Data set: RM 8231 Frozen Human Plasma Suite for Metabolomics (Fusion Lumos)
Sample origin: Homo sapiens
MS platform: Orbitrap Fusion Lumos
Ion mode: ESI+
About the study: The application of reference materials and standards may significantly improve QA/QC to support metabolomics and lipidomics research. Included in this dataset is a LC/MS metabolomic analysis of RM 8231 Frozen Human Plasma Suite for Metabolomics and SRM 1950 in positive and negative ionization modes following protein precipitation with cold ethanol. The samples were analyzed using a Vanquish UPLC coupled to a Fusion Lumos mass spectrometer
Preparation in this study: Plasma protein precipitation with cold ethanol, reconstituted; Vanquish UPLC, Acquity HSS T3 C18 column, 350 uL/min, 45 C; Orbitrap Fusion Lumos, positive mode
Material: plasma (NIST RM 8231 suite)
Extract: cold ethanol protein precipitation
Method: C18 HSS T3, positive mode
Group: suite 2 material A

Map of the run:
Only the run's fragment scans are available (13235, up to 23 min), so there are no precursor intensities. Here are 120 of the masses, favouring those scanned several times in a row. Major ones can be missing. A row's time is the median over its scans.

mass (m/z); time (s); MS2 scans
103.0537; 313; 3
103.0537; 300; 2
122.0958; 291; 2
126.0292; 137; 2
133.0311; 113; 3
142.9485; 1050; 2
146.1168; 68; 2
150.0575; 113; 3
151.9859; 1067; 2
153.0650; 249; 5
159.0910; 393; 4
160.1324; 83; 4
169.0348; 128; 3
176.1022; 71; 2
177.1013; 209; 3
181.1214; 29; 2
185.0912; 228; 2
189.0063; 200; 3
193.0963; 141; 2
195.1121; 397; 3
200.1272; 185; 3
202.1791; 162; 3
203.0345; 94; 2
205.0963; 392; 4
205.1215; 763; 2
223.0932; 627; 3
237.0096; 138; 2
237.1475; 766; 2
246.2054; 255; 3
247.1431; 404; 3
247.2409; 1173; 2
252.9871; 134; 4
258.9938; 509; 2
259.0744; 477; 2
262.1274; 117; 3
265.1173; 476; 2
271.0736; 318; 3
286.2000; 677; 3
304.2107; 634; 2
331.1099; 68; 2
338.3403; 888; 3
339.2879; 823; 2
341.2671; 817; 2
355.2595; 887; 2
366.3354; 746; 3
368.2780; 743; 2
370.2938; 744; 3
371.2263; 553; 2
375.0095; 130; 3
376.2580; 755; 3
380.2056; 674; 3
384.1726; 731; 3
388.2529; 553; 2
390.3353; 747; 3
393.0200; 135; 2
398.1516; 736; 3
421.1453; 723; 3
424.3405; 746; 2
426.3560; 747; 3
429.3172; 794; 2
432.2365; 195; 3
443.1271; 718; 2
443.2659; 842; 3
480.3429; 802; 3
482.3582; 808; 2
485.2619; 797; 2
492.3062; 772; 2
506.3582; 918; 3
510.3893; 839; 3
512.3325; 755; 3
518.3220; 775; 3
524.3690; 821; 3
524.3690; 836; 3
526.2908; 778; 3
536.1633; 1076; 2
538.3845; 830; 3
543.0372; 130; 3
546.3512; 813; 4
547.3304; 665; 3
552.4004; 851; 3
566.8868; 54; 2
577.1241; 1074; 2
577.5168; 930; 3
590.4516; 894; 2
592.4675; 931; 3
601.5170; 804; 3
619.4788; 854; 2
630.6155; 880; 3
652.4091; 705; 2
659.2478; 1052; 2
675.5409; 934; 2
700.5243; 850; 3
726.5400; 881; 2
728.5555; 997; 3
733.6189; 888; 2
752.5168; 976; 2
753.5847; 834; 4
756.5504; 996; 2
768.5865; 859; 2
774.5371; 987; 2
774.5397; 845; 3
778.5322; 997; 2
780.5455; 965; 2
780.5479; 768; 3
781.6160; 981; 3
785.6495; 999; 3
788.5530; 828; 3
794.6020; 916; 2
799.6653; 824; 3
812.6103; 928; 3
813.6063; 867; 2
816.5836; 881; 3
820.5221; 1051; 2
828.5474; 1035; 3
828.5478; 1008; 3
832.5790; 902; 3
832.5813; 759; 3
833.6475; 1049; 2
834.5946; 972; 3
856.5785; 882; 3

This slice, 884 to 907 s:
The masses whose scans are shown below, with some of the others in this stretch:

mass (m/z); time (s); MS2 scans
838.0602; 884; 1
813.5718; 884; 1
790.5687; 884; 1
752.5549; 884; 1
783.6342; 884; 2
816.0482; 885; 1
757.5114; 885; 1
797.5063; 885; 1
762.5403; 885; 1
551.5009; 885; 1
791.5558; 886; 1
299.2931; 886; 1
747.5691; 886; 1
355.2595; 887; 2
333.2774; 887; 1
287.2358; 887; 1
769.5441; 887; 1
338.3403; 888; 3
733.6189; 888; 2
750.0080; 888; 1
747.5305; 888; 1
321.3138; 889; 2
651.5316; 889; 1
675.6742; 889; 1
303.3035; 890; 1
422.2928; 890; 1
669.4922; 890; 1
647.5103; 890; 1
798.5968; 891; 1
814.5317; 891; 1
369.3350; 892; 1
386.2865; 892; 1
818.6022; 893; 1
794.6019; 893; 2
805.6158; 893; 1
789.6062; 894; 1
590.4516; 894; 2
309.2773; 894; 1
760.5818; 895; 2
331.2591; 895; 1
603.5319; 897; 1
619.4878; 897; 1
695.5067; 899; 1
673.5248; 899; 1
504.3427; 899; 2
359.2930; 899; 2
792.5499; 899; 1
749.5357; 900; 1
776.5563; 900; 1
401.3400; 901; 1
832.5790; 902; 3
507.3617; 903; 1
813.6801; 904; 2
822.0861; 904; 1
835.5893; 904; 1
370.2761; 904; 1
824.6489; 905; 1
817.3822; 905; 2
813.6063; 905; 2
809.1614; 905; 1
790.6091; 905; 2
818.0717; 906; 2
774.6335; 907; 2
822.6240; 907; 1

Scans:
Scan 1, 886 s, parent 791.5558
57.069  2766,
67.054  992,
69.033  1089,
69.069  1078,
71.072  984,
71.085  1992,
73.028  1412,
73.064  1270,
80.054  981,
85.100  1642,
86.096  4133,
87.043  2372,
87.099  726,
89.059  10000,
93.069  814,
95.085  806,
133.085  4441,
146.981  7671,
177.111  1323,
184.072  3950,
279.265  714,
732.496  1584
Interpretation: By mass alone: 133.085 C6H13O3+, 95.085 C7H11+, 93.069 C7H9+, 89.059 C4H9O2+, 87.043 C4H7O2+, 86.096 C5H12N+, 85.100 C6H13+, 73.064 C4H9O+, 73.028 C3H5O2+, 71.085 C5H11+, 69.069 C5H9+, 69.033 C4H5O+, 67.054 C5H7+, 57.069 C4H9+.

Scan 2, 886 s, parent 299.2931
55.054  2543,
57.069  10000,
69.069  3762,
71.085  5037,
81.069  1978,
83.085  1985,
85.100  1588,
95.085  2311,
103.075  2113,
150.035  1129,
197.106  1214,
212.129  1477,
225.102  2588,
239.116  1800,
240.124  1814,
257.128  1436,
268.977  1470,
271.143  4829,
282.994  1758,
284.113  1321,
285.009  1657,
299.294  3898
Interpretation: C19H39O2+; most likely C19H38O2 as [M+H]+. No structure assigned. Estimated probability 0.99.
Peak formulas, by exact mass:
55.054 C4H7+
57.069 C4H9+
69.069 C5H9+
71.085 C5H11+
81.069 C6H9+
83.085 C6H11+
85.100 C6H13+
95.085 C7H11+
103.075 C5H11O2+
299.294 precursor

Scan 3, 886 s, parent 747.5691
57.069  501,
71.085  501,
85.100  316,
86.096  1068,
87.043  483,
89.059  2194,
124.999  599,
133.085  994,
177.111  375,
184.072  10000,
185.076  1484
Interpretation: By mass alone: 133.085 C6H13O3+, 89.059 C4H9O2+, 86.096 C5H12N+, 71.085 C5H11+, 57.069 C4H9+.

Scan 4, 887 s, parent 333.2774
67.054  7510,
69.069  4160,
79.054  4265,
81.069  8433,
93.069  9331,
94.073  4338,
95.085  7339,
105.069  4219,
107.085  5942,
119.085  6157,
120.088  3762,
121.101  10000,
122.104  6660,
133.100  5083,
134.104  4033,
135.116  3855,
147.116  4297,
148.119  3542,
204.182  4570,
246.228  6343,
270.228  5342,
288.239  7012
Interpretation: Ion formula C22H37O2+; adduct and structure open. Estimated probability 1.00.
Peak formulas, by exact mass:
67.054 C5H7+
69.069 C5H9+
79.054 C6H7+
81.069 C6H9+
93.069 C7H9+
95.085 C7H11+
105.069 C8H9+
107.085 C8H11+
119.085 C9H11+
121.101 C9H13+
133.100 C10H13+
135.116 C10H15+
147.116 C11H15+
Candidates for C22H36O2 [M+H]+, with the chance of each:
Ganaxolone, CC(=O)C1CCC2C3CCC4CC(C)(O)CCC4(C)C3CCC12C 10%
none of these 90%

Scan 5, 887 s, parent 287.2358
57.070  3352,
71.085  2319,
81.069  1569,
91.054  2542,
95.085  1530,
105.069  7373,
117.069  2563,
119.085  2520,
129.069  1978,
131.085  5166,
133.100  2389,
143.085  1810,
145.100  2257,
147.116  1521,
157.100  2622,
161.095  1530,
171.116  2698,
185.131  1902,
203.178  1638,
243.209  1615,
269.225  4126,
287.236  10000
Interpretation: Ion formula C20H31O+; adduct and structure open. Estimated probability 1.00.
Peak formulas, by exact mass:
57.070 C4H9+
71.085 C5H11+
81.069 C6H9+
91.054 C7H7+
95.085 C7H11+
105.069 C8H9+
117.069 C9H9+
119.085 C9H11+
129.069 C10H9+
131.085 C10H11+
133.100 C10H13+
143.085 C11H11+
145.100 C11H13+
147.116 C11H15+
157.100 C12H13+
161.095 C11H13O+
171.116 C13H15+
185.131 C14H17+
203.178 C15H23+
243.209 C18H27+
269.225 C20H29+
287.236 precursor

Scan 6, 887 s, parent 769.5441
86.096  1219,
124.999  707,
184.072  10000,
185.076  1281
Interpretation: C42H78N2O8P+; most likely C42H74NO8P as [M+NH4]+. No structure assigned. Estimated probability 0.72. Likely class: Glycerophospholipids.
Peak formulas, by exact mass:
86.096 C5H12N+
124.999 C2H6O4P+
184.072 C5H15NO4P+

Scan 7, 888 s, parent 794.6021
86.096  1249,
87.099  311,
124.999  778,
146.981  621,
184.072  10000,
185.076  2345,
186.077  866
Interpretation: C46H85NO7P+; most likely C46H84NO7P as [M+H]+. No structure assigned. Estimated probability 0.95. Likely class: Glycerophospholipids.
Peak formulas, by exact mass:
86.096 C5H12N+
124.999 C2H6O4P+
184.072 C5H15NO4P+

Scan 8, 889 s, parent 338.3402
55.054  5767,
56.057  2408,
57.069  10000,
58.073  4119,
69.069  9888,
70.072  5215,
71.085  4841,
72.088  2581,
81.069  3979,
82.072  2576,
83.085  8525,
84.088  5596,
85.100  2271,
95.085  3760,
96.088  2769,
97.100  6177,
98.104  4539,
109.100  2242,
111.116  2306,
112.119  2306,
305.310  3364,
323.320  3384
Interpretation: Ion formula C22H44NO+; adduct and structure open. Possibly formed in the source. Estimated probability 0.99.
Peak formulas, by exact mass:
55.054 C4H7+
57.069 C4H9+
69.069 C5H9+
71.085 C5H11+
81.069 C6H9+
83.085 C6H11+
85.100 C6H13+
95.085 C7H11+
97.100 C7H13+
109.100 C8H13+
111.116 C8H15+

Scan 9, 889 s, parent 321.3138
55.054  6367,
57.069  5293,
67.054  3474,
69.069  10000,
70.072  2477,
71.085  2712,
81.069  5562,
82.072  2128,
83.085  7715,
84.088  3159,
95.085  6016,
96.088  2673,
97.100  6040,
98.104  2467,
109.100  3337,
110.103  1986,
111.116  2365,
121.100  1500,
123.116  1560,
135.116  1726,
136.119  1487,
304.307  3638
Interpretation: Ion formula C22H41O+; adduct and structure open. Possibly formed in the source. Estimated probability 1.00.
Peak formulas, by exact mass:
55.054 C4H7+
57.069 C4H9+
67.054 C5H7+
69.069 C5H9+
71.085 C5H11+
81.069 C6H9+
83.085 C6H11+
95.085 C7H11+
97.100 C7H13+
109.100 C8H13+
111.116 C8H15+
121.100 C9H13+
123.116 C9H15+
135.116 C10H15+

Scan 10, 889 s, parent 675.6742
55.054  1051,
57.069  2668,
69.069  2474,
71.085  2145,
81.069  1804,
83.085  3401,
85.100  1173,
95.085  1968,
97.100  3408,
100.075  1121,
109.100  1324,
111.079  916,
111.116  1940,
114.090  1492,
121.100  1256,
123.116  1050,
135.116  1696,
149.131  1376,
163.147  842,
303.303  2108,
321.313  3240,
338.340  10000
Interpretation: Ion formula C44H87N2O2+; adduct and structure open. Estimated probability 0.99.
Peak formulas, by exact mass:
55.054 C4H7+
57.069 C4H9+
69.069 C5H9+
71.085 C5H11+
81.069 C6H9+
83.085 C6H11+
85.100 C6H13+
95.085 C7H11+
97.100 C7H13+
100.075 C5H10NO+
109.100 C8H13+
111.079 C7H11O+
111.116 C8H15+
114.090 C6H12NO+
121.100 C9H13+
123.116 C9H15+
135.116 C10H15+
149.131 C11H17+
163.147 C12H19+
303.303 C22H39+
321.313 C22H41O+
338.340 C22H44NO+

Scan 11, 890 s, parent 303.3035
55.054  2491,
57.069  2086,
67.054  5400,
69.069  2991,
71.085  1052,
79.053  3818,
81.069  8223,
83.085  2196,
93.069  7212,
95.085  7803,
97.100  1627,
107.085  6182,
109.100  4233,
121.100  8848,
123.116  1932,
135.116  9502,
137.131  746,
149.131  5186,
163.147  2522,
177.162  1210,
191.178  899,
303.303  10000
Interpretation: Ion formula C22H39+; adduct and structure open. Estimated probability 0.98.
Peak formulas, by exact mass:
55.054 C4H7+
57.069 C4H9+
67.054 C5H7+
69.069 C5H9+
71.085 C5H11+
79.053 C6H7+
81.069 C6H9+
83.085 C6H11+
93.069 C7H9+
95.085 C7H11+
97.100 C7H13+
107.085 C8H11+
109.100 C8H13+
121.100 C9H13+
123.116 C9H15+
135.116 C10H15+
137.131 C10H17+
149.131 C11H17+
163.147 C12H19+
177.162 C13H21+
191.178 C14H23+
303.303 precursor

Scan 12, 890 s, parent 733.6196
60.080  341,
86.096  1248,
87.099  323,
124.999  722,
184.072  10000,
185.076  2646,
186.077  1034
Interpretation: SM 36:0;O2, C41H85N2O6P, [M+H]+; sphingomyelin by its class-specific fragments. Only the total of carbons and double bonds is known.
Peak formulas, by exact mass:
86.096 C5H12N+
124.999 C2H6O4P+
184.072 C5H15NO4P+

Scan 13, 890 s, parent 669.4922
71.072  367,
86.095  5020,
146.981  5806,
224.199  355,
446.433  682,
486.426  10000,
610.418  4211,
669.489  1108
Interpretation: C35H71N2NaO6P+; most likely C35H71N2O6P as [M+Na]+. No structure assigned. Estimated probability 0.96. Likely class: Sphingolipids.
Peak formulas, by exact mass:
86.095 C5H12N+
146.981 C2H5NaO4P+
446.433 C30H56NO+
610.418 C32H62NNaO6P+
669.489 precursor

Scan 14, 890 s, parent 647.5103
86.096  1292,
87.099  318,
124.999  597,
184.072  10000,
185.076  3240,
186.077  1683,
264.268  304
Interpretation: Elutes with scan 13, and the two masses fit one molecule, C35H71N2O6P, as [M+Na]+ there and [M+H]+ here. [M+H]+ of SM 30:1;O2, C35H71N2O6P (rule-based lipid annotation). Only the total of carbons and double bonds is known.
Peak formulas, by exact mass:
86.096 C5H12N+
124.999 C2H6O4P+
184.072 C5H15NO4P+

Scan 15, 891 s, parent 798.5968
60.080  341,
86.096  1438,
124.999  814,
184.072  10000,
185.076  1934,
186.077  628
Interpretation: Ion formula C45H85NO8P+; adduct and structure open. Estimated probability 0.99.
Peak formulas, by exact mass:
86.096 C5H12N+
124.999 C2H6O4P+
184.072 C5H15NO4P+

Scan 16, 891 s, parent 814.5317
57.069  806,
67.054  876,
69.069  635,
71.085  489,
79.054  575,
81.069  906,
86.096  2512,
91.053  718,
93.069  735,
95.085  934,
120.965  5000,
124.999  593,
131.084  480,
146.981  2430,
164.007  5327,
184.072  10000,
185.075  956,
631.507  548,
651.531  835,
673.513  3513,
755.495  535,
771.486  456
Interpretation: Ion formula C45H78NNaO8P+; adduct and structure open. Estimated probability 0.93. Likely class: Glycerophospholipids.
Peak formulas, by exact mass:
57.069 C4H9+
67.054 C5H7+
69.069 C5H9+
71.085 C5H11+
79.054 C6H7+
81.069 C6H9+
86.096 C5H12N+
91.053 C7H7+
93.069 C7H9+
95.085 C7H11+
131.084 C10H11+
146.981 C2H5NaO4P+
164.007 C2H8NNaO4P+
651.531 C43H71O4+
771.486 C43H73NaO8P+

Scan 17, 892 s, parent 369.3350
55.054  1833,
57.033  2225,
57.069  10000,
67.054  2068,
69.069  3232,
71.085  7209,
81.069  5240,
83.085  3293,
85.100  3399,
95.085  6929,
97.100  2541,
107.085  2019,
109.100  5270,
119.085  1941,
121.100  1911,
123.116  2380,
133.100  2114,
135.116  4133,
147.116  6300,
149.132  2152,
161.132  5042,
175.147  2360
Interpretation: Tentative composition C23H45O3+. Estimated probability 0.54.
Peak formulas, by exact mass:
55.054 C4H7+
57.033 C3H5O+
57.069 C4H9+
67.054 C5H7+
69.069 C5H9+
71.085 C5H11+
81.069 C6H9+
83.085 C6H11+
85.100 C6H13+
95.085 C7H11+
97.100 C7H13+
107.085 C8H11+
109.100 C8H13+
119.085 C9H11+
121.100 C9H13+
123.116 C9H15+
133.100 C10H13+
135.116 C10H15+
147.116 C11H15+
149.132 C11H17+
161.132 C12H17+
175.147 C13H19+

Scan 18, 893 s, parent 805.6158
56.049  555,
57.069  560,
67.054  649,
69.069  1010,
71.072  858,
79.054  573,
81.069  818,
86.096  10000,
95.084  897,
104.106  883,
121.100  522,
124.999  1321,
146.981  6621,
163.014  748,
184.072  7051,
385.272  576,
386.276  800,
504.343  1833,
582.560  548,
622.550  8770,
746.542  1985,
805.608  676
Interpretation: [M+Na]+ of SM 40:3;O2, C45H87N2O6P. Estimated probability 0.96.
Peak formulas, by exact mass:
56.049 C3H6N+
57.069 C4H9+
67.054 C5H7+
69.069 C5H9+
79.054 C6H7+
81.069 C6H9+
86.096 C5H12N+
95.084 C7H11+
104.106 C5H14NO+
121.100 C9H13+
146.981 C2H5NaO4P+
386.276 C19H42NNaO3P+
504.343 C27H50N2NaO3P+•
746.542 C42H78NNaO6P+
805.608 precursor

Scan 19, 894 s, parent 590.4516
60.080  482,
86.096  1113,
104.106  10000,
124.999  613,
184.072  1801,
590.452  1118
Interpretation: Ion formula C32H65NO6P+; adduct and structure open. Estimated probability 0.98.
Peak formulas, by exact mass:
60.080 C3H10N+
86.096 C5H12N+
104.106 C5H14NO+
124.999 C2H6O4P+
184.072 C5H15NO4P+
590.452 precursor

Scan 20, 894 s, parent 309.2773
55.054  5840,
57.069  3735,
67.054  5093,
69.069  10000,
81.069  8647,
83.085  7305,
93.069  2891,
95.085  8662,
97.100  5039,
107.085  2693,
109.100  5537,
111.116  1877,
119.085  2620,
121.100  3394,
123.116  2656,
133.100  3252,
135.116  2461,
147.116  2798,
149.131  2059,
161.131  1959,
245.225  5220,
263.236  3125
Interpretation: C20H37O2+; most likely C20H36O2 as [M+H]+. No structure assigned. Estimated probability 0.70.
Peak formulas, by exact mass:
55.054 C4H7+
57.069 C4H9+
67.054 C5H7+
69.069 C5H9+
81.069 C6H9+
83.085 C6H11+
93.069 C7H9+
95.085 C7H11+
97.100 C7H13+
107.085 C8H11+
109.100 C8H13+
111.116 C8H15+
119.085 C9H11+
121.100 C9H13+
123.116 C9H15+
133.100 C10H13+
135.116 C10H15+
147.116 C11H15+
149.131 C11H17+
161.131 C12H17+
245.225 C18H29+
263.236 C18H31O+

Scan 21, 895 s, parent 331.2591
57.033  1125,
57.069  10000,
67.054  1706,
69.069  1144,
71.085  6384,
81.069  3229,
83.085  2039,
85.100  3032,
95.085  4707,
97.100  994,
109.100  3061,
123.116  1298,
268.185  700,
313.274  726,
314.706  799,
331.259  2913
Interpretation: Appears at about the same time as scan 20, and the two masses fit one molecule, C20H36O2, as [M+H]+ there and [M+Na]+ here. So this ion is probably C20H36NaO2+.
Peak formulas, by exact mass:
57.033 C3H5O+
57.069 C4H9+
67.054 C5H7+
69.069 C5H9+
71.085 C5H11+
81.069 C6H9+
83.085 C6H11+
85.100 C6H13+
95.085 C7H11+
97.100 C7H13+
109.100 C8H13+
123.116 C9H15+
331.259 precursor

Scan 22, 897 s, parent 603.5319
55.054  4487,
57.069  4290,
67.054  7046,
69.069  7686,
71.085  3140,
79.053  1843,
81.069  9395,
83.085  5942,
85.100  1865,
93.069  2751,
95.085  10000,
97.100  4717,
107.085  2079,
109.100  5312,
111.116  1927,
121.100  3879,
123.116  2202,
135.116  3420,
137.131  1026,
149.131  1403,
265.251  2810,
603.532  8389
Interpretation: Ion formula C39H71O4+; adduct and structure open. Estimated probability 1.00.
Peak formulas, by exact mass:
55.054 C4H7+
57.069 C4H9+
67.054 C5H7+
69.069 C5H9+
71.085 C5H11+
79.053 C6H7+
81.069 C6H9+
83.085 C6H11+
85.100 C6H13+
93.069 C7H9+
95.085 C7H11+
97.100 C7H13+
107.085 C8H11+
109.100 C8H13+
111.116 C8H15+
121.100 C9H13+
123.116 C9H15+
135.116 C10H15+
137.131 C10H17+
149.131 C11H17+
265.251 C18H33O+
603.532 precursor

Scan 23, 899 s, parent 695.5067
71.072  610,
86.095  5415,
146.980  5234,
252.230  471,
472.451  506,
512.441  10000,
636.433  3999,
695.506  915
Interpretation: C37H73N2NaO6P+; most likely C37H73N2O6P as [M+Na]+. No structure assigned. Estimated probability 0.99.
Peak formulas, by exact mass:
86.095 C5H12N+
146.980 C2H5NaO4P+
252.230 C16H30NO+
636.433 C34H64NNaO6P+
695.506 precursor

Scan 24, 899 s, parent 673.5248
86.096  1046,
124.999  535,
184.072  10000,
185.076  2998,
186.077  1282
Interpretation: Appears at about the same time as scan 23, and the two masses fit one molecule, C37H73N2O6P, as [M+Na]+ there and [M+H]+ here. Lipid: SM 32:2;O2 (C37H73N2O6P, [M+H]+).
Peak formulas, by exact mass:
86.096 C5H12N+
124.999 C2H6O4P+
184.072 C5H15NO4P+

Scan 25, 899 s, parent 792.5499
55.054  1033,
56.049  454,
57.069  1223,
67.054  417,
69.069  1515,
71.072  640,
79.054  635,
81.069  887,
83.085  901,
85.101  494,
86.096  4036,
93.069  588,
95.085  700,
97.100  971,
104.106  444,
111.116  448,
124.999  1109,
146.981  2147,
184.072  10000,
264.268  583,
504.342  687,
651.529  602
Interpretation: Tentative composition C43H80NNaO8P+. Estimated probability 0.66.
Peak formulas, by exact mass:
55.054 C4H7+
56.049 C3H6N+
57.069 C4H9+
67.054 C5H7+
69.069 C5H9+
79.054 C6H7+
81.069 C6H9+
83.085 C6H11+
85.101 C6H13+
86.096 C5H12N+
93.069 C7H9+
95.085 C7H11+
97.100 C7H13+
104.106 C5H14NO+
111.116 C8H15+
146.981 C2H5NaO4P+
504.342 C26H51NO6P+

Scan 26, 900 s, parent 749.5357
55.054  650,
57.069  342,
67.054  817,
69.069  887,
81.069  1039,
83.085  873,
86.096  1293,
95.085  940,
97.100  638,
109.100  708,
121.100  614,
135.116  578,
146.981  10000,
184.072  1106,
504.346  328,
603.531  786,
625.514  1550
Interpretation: By mass alone: 135.116 C10H15+, 121.100 C9H13+, 109.100 C8H13+, 97.100 C7H13+, 95.085 C7H11+, 86.096 C5H12N+, 83.085 C6H11+, 81.069 C6H9+, 69.069 C5H9+, 67.054 C5H7+, 55.054 C4H7+.

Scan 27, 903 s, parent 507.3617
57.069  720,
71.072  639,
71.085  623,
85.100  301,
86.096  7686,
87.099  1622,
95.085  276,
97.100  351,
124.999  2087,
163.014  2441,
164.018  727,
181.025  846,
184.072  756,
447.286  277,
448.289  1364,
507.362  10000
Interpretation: Tentative composition C26H53NO6P+. The selected precursor is its M+1 isotope peak. Estimated probability 0.73.

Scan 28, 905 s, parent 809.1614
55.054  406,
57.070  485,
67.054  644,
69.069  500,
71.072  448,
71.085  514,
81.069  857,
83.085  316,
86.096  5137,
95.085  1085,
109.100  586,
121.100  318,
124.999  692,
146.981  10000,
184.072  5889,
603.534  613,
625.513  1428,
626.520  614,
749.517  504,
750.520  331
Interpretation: By mass alone: 109.100 C8H13+, 95.085 C7H11+, 86.096 C5H12N+, 81.069 C6H9+, 71.085 C5H11+, 69.069 C5H9+, 67.054 C5H7+.

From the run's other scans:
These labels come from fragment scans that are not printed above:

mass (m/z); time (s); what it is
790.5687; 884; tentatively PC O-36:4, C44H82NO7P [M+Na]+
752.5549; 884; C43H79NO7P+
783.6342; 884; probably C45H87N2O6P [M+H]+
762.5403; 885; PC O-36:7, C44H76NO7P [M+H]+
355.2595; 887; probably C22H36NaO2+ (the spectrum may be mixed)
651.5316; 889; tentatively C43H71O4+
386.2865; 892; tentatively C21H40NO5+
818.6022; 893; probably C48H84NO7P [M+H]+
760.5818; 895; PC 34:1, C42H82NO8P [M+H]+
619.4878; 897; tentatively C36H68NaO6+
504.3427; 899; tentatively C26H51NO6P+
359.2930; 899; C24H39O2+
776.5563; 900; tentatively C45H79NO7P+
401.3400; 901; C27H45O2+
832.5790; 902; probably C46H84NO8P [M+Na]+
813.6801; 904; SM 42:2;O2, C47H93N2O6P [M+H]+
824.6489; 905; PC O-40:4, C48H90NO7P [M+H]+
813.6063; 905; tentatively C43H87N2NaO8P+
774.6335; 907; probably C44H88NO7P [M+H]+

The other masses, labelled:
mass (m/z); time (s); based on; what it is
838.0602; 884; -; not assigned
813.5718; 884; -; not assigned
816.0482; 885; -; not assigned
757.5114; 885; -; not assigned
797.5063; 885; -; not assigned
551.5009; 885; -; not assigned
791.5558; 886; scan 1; not assigned
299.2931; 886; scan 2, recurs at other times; probably C19H38O2 [M+H]+ (perhaps background, or a peak's tail)
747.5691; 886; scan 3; not assigned
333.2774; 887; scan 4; C22H37O2+
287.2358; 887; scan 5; C20H31O+
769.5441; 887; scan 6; probably C42H74NO8P [M+NH4]+
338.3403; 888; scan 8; C22H44NO+
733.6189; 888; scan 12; SM 36:0;O2, C41H85N2O6P [M+H]+
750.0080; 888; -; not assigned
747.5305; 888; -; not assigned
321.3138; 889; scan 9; C22H41O+
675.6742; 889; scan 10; C44H87N2O2+
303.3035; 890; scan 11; C22H39+
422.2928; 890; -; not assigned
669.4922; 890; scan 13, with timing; probably [M+Na]+ of the molecule that gives 647.5103 (SM 30:1;O2)
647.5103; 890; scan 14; SM 30:1;O2, C35H71N2O6P [M+H]+
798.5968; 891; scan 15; C45H85NO8P+
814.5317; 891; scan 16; C45H78NNaO8P+
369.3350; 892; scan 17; tentatively C23H45O3+
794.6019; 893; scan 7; probably C46H84NO7P [M+H]+
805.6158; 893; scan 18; SM 40:3;O2, C45H87N2O6P [M+Na]+
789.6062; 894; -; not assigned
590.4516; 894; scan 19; C32H65NO6P+
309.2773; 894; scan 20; probably C20H36O2 [M+H]+
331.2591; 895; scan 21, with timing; probably [M+Na]+ of the molecule that gives 309.2773 (C20H36O2)
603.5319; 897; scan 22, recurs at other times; C39H71O4+ (perhaps background, or a peak's tail)
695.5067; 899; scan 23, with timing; probably [M+Na]+ of the molecule that gives 673.5248 (SM 32:2;O2)
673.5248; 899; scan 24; SM 32:2;O2, C37H73N2O6P [M+H]+
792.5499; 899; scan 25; tentatively C43H80NNaO8P+
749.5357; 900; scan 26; not assigned
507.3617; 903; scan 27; perhaps an isotope peak of C26H53NO6P+
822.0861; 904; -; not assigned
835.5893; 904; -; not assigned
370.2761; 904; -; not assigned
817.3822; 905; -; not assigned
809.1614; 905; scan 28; not assigned
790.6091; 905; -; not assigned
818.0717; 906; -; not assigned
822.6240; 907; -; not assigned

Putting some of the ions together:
- At 890 s, 2 masses probably come from one molecule, SM 30:1;O2 (C35H71N2O6P): 647.5103 [M+H]+ and 669.4922 [M+Na]+.
- At 894 s, 2 masses probably come from one molecule, C20H36O2: 309.2773 [M+H]+ and 331.2591 [M+Na]+.
- At 899 s, 2 masses probably come from one molecule, SM 32:2;O2 (C37H73N2O6P): 673.5248 [M+H]+ and 695.5067 [M+Na]+.